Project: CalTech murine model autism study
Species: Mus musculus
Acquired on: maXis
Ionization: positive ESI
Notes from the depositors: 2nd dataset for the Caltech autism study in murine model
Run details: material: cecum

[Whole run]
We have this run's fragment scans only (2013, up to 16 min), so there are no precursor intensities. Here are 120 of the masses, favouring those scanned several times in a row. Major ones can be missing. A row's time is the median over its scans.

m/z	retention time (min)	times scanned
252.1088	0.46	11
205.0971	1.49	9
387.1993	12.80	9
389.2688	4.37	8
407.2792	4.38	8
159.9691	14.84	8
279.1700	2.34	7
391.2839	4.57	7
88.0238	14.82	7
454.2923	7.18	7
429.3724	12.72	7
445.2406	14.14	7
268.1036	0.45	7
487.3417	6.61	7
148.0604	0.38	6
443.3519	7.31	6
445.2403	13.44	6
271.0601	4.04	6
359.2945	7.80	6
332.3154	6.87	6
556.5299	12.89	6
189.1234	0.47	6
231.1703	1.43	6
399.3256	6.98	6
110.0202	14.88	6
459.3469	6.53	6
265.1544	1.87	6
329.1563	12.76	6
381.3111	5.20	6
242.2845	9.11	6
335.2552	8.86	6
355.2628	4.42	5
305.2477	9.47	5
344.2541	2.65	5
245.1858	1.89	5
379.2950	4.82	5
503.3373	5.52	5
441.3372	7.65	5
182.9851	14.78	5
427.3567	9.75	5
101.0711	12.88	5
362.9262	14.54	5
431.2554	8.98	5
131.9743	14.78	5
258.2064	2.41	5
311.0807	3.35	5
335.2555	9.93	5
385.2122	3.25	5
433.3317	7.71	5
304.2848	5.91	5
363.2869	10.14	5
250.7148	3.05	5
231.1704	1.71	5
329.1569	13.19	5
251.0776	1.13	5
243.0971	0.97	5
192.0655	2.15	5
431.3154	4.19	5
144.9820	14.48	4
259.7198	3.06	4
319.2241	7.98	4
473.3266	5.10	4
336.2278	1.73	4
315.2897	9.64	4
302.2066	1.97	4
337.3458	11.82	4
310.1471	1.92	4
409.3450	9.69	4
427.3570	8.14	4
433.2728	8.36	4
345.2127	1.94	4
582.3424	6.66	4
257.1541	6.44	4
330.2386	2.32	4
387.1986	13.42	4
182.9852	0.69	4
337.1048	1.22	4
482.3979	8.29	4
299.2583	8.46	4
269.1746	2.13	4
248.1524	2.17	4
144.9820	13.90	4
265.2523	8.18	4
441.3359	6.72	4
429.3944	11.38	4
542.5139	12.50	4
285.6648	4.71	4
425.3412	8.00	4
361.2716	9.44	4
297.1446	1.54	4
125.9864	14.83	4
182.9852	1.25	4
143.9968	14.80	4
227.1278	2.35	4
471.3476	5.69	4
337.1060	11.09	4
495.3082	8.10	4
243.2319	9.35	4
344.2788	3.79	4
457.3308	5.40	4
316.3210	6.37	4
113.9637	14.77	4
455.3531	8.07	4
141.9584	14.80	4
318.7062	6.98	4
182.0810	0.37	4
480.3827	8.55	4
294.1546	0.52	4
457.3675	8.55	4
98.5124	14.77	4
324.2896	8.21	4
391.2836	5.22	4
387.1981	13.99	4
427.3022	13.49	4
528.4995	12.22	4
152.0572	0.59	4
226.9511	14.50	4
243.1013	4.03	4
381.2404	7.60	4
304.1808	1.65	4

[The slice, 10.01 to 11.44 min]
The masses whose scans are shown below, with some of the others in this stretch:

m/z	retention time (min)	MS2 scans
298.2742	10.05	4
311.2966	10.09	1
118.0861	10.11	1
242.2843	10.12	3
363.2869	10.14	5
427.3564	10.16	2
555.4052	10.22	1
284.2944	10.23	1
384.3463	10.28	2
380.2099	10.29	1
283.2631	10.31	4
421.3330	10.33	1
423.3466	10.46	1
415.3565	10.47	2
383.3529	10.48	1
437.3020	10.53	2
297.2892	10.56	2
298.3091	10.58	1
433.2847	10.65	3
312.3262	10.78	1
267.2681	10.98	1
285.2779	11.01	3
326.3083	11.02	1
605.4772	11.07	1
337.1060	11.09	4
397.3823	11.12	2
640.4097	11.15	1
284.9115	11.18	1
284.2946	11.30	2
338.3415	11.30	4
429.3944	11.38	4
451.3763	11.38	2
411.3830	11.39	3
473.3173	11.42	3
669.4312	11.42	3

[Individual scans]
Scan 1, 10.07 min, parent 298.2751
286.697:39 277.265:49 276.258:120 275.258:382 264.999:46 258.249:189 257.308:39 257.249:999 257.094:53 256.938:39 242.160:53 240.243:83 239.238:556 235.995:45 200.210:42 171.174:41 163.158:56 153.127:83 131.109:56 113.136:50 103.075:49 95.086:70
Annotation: The ion is C18H36NO2+. (p = 0.95).
Peak formulas, by exact mass: 95.086 = C7H11+; 103.075 = C5H11O2+; 153.127 = C10H17O+; 171.174 = C11H23O+; 239.238 = C16H31O+; 257.249 = C16H33O2+

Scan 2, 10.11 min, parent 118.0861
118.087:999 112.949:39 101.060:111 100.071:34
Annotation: The ion is C5H12NO2+. (p = 1.00).
Peak formulas, by exact mass: 101.060 = C5H9O2+; 118.087 = precursor

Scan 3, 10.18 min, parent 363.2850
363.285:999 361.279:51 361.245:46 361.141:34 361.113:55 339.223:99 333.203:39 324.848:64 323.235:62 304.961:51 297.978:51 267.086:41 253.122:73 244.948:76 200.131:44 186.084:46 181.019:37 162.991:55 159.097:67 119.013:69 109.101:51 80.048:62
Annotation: Tentative composition C21H40NaO3+. This ion alone may not settle the call.

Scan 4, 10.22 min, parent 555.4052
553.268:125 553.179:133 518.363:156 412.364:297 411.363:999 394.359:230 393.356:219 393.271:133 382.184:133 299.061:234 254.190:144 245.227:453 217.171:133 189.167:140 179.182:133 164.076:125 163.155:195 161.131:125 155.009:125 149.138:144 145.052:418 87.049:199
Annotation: Tentative composition C35H55O5+. A better scan would help confirm this. Much of the strong signal is not assigned to this ion.

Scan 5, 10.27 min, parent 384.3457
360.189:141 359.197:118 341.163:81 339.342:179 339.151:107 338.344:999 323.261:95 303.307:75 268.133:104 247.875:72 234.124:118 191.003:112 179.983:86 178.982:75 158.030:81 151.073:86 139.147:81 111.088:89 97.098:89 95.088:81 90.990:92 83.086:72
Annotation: The ion is C23H46NO3+. (p = 0.91).
Peak formulas, by exact mass: 83.086 = C6H11+; 139.147 = C10H19+; 338.344 = C22H44NO+

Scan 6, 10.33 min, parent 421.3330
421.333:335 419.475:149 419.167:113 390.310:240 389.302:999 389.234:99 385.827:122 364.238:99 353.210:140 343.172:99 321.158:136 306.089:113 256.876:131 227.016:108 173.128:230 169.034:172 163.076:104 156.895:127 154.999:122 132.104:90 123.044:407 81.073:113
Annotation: Tentative composition C26H45O4+. A better scan would help confirm this.

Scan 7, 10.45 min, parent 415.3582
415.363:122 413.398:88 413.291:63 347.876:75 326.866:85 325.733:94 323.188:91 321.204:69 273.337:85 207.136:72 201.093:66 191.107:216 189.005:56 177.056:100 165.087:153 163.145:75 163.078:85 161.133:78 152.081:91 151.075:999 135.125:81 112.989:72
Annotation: Tentative composition C28H47O2+. (p = 0.54).
Peak formulas, by exact mass: 151.075 = C9H11O2+; 161.133 = C12H17+; 191.107 = C12H15O2+; 207.136 = C13H19O2+
Structure candidates for C28H46O2 [M+H]+, most likely first: CC(=CCCC(C)CCCC1(C)CCc2cc(O)c(C)c(C)c2O1)CCCC(C)C: 0.11; CC(C)=CCCC(C)CCCC(C)CCCC1(C)CCc2cc(O)c(C)c(C)c2O1: 0.09; dehydro-gamma-tocopherol, Cc1c(O)cc2c(c1C)OC(C)(CCCC(C)CCCC(C)CCCC(C)C)C=C2: 0.08; CC(=CCCC1(C)CCc2cc(O)c(C)c(C)c2O1)CCCC(C)CCCC(C)C: 0.05; CC(C)=CCCC(C)CCCC(C)CCCC1(C)CCc2c(C)c(O)cc(C)c2O1: 0.05; other: 0.62

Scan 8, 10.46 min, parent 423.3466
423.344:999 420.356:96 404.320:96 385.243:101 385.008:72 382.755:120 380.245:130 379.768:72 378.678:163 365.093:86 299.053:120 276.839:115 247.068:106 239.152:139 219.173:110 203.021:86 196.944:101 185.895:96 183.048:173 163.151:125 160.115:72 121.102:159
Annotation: Tentative composition C24H48NaO4+. This ion alone may not settle the call.

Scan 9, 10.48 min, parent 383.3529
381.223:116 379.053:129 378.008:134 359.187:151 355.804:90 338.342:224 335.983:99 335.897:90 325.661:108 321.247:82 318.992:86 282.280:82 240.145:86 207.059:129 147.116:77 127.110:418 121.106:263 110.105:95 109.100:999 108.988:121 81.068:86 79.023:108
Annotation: Tentative composition C24H47O3+. Much of the strong signal is not assigned to this ion.

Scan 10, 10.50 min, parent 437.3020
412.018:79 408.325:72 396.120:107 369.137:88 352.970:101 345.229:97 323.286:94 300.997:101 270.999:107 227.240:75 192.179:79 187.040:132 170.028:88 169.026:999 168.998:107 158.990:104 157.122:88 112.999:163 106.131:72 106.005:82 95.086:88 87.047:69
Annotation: Fragments with one fitting formula: 95.086 C7H11+.

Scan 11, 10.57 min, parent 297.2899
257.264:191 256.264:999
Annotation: Tentative composition C18H37N2O+. (p = 0.71).
Peak formulas, by exact mass: 256.264 = C16H34NO+

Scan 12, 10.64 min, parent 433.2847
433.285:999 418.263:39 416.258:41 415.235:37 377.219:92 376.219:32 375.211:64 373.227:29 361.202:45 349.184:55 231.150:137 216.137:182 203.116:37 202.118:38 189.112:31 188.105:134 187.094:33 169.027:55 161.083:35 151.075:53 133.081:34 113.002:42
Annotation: Tentative composition C28H37N2O2+. (p = 0.63).
Peak formulas, by exact mass: 151.075 = C9H11O2+; 188.105 = C12H14NO+; 216.137 = C14H18NO+; 231.150 = C14H19N2O+; 373.227 = C25H29N2O+; 377.219 = C24H29N2O2+; 416.258 = C28H34NO2+; 433.285 = precursor
Structure candidates for C28H36N2O2 [M+H]+, most likely first: CCOc1ccc2c(c1)C(C)=CC(C)(C)N2c1cc(OCC)cc2c1NC(C)(C)C=C2C: 0.37; other: 0.63

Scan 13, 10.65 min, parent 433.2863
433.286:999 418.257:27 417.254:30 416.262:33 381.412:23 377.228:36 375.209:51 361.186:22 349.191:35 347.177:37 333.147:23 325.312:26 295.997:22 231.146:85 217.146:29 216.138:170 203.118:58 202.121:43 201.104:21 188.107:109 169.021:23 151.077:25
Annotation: Likely formula C28H36N2O2 ([M+H]+, ion C28H37N2O2+). (p = 0.75).
Peak formulas, by exact mass: 188.107 = C12H14NO+; 202.121 = C13H16NO+; 203.118 = C12H15N2O+; 216.138 = C14H18NO+; 347.177 = C22H23N2O2+; 349.191 = C22H25N2O2+; 375.209 = C24H27N2O2+; 417.254 = C27H33N2O2+; 433.286 = precursor
Structure candidates for C28H36N2O2 [M+H]+, most likely first: CCOc1ccc2c(c1)C(C)=CC(C)(C)N2c1cc(OCC)cc2c1NC(C)(C)C=C2C: 0.37; other: 0.63

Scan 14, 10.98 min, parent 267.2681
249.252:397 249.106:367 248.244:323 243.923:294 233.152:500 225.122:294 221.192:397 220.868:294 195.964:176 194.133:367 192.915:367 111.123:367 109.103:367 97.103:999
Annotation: Tentative composition C18H35O+. A better scan would help confirm this. Much of the strong signal is not assigned to this ion.

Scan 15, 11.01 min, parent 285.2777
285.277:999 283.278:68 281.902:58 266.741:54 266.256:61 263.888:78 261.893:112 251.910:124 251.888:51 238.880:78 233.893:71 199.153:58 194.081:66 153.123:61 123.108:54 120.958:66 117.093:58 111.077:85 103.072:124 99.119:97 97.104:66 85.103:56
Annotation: The ion is C18H37O2+. A better scan would help confirm this.

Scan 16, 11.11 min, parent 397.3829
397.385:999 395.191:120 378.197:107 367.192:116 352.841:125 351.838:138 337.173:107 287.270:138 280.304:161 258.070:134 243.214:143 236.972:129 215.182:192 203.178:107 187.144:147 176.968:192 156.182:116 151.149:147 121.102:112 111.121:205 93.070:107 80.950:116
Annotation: Tentative composition C29H49+. A better scan would help confirm this. Much of the strong signal is not assigned to this ion.

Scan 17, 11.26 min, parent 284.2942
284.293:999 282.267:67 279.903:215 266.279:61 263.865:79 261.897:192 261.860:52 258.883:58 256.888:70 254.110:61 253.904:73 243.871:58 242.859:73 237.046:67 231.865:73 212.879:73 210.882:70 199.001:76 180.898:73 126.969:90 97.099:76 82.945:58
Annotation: Tentative composition C18H38NO+.

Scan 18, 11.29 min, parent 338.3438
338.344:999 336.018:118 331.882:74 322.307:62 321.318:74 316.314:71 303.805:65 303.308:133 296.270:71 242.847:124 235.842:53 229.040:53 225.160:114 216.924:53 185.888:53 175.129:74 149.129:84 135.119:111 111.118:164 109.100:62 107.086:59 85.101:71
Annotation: Tentative composition C22H44NO+. A better scan would help confirm this.

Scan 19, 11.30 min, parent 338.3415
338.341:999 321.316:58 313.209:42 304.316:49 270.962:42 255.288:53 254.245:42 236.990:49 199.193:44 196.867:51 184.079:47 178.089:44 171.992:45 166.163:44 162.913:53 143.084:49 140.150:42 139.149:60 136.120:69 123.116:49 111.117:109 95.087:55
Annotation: Tentative composition C22H44NO+.

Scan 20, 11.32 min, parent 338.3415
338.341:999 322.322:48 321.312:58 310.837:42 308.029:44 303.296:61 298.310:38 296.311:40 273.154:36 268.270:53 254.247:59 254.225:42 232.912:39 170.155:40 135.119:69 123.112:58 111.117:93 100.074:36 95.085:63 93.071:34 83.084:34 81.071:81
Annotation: Tentative composition C22H44NO+.

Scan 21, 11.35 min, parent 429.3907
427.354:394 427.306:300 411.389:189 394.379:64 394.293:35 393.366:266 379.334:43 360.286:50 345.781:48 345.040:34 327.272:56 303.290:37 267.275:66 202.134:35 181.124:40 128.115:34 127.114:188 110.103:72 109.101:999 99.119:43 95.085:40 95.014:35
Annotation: Tentative composition C26H53O4+. A better scan would help confirm this.

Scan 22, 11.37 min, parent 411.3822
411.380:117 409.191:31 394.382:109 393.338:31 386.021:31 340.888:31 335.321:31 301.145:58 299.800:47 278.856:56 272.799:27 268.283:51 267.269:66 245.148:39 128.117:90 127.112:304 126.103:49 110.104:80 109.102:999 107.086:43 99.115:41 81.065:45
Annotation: Likely formula C26H50O3 ([M+H]+, ion C26H51O3+). A better scan would help confirm this. (p = 0.76).
Peak formulas, by exact mass: 107.086 = C8H11+; 109.102 = C8H13+; 127.112 = C8H15O+; 267.269 = C18H35O+; 411.380 = precursor
Structure candidates for C26H50O3 [M+H]+, most likely first: 4-(oxolan-2-yl)butan-2-yl octadecanoate, CCCCCCCCCCCCCCCCCC(=O)OC(C)CCC1CCCO1: 0.12; other: 0.88

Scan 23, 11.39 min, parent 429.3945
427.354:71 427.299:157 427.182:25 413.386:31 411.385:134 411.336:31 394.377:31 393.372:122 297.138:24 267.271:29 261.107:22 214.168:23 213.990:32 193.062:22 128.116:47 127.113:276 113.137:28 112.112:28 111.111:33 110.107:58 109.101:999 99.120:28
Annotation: Tentative composition C26H53O4+. A better scan would help confirm this. (p = 0.82).
Peak formulas, by exact mass: 109.101 = C8H13+; 127.113 = C8H15O+; 393.372 = C26H49O2+; 411.385 = C26H51O3+

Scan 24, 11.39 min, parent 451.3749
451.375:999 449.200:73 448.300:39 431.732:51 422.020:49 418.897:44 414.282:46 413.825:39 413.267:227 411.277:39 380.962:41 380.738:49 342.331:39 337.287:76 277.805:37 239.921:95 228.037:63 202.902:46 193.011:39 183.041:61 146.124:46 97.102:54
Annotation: The ion is C26H52NaO4+. This ion alone may not settle the call.

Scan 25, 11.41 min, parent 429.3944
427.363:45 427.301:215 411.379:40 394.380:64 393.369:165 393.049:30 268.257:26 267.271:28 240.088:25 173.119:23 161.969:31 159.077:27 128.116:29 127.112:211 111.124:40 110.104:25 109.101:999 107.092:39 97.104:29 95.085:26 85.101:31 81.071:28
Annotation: Likely formula C26H52O4 ([M+H]+, ion C26H53O4+). (p = 0.96).
Peak formulas, by exact mass: 109.101 = C8H13+; 127.112 = C8H15O+; 393.369 = C26H49O2+; 411.379 = C26H51O3+

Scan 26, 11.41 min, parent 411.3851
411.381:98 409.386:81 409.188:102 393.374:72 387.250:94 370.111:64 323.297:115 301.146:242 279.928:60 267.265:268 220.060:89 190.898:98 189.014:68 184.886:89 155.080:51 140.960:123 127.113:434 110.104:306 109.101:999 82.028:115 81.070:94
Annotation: Comes out with scan 25, and together they fit one molecule, C26H52O4, as [M+H]+ there and [M+H-H2O]+ here. The ion is then C26H51O3+.
Peak formulas, by exact mass: 81.070 = C6H9+; 109.101 = C8H13+; 127.113 = C8H15O+; 393.374 = C26H49O2+; 411.381 = precursor

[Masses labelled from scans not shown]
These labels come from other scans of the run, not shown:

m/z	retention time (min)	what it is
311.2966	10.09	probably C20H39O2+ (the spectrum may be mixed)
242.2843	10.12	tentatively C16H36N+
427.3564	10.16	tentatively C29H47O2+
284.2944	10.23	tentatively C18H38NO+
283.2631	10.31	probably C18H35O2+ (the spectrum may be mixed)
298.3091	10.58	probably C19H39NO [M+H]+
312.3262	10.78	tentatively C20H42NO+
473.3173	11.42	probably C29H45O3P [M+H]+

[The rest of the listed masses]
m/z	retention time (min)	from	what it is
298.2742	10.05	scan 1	C18H36NO2+
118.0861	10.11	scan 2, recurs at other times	C5H12NO2+ (perhaps background, or a peak's tail)
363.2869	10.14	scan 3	tentatively C21H40NaO3+
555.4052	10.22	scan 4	tentatively C35H55O5+ (the spectrum may be mixed)
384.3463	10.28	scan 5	C23H46NO3+
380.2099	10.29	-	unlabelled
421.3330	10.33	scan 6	tentatively C26H45O4+
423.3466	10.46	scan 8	tentatively C24H48NaO4+
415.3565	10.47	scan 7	tentatively C28H47O2+
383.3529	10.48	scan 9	tentatively C24H47O3+ (the spectrum may be mixed)
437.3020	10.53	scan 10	unlabelled
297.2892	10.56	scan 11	tentatively C18H37N2O+
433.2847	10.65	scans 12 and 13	probably C28H36N2O2 [M+H]+
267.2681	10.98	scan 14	tentatively C18H35O+ (the spectrum may be mixed)
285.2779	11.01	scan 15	probably C18H37O2+
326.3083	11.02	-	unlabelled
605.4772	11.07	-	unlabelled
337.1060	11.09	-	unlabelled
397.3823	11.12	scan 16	tentatively C29H49+ (the spectrum may be mixed)
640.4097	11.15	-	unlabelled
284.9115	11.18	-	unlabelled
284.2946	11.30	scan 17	tentatively C18H38NO+
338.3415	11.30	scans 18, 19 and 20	tentatively C22H44NO+
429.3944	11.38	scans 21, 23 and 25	probably C26H52O4 [M+H]+
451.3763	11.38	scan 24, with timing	probably [M+Na]+ of the molecule that gives 429.3944 (C26H52O4)
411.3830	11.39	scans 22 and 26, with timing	probably [M+H-H2O]+ of the molecule that gives 429.3944 (C26H52O4)
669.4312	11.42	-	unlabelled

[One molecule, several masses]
- At 11.38 min, 3 masses probably come from one molecule, C26H52O4: 429.3944 [M+H]+, 451.3763 [M+Na]+ and 411.3830 [M+H-H2O]+.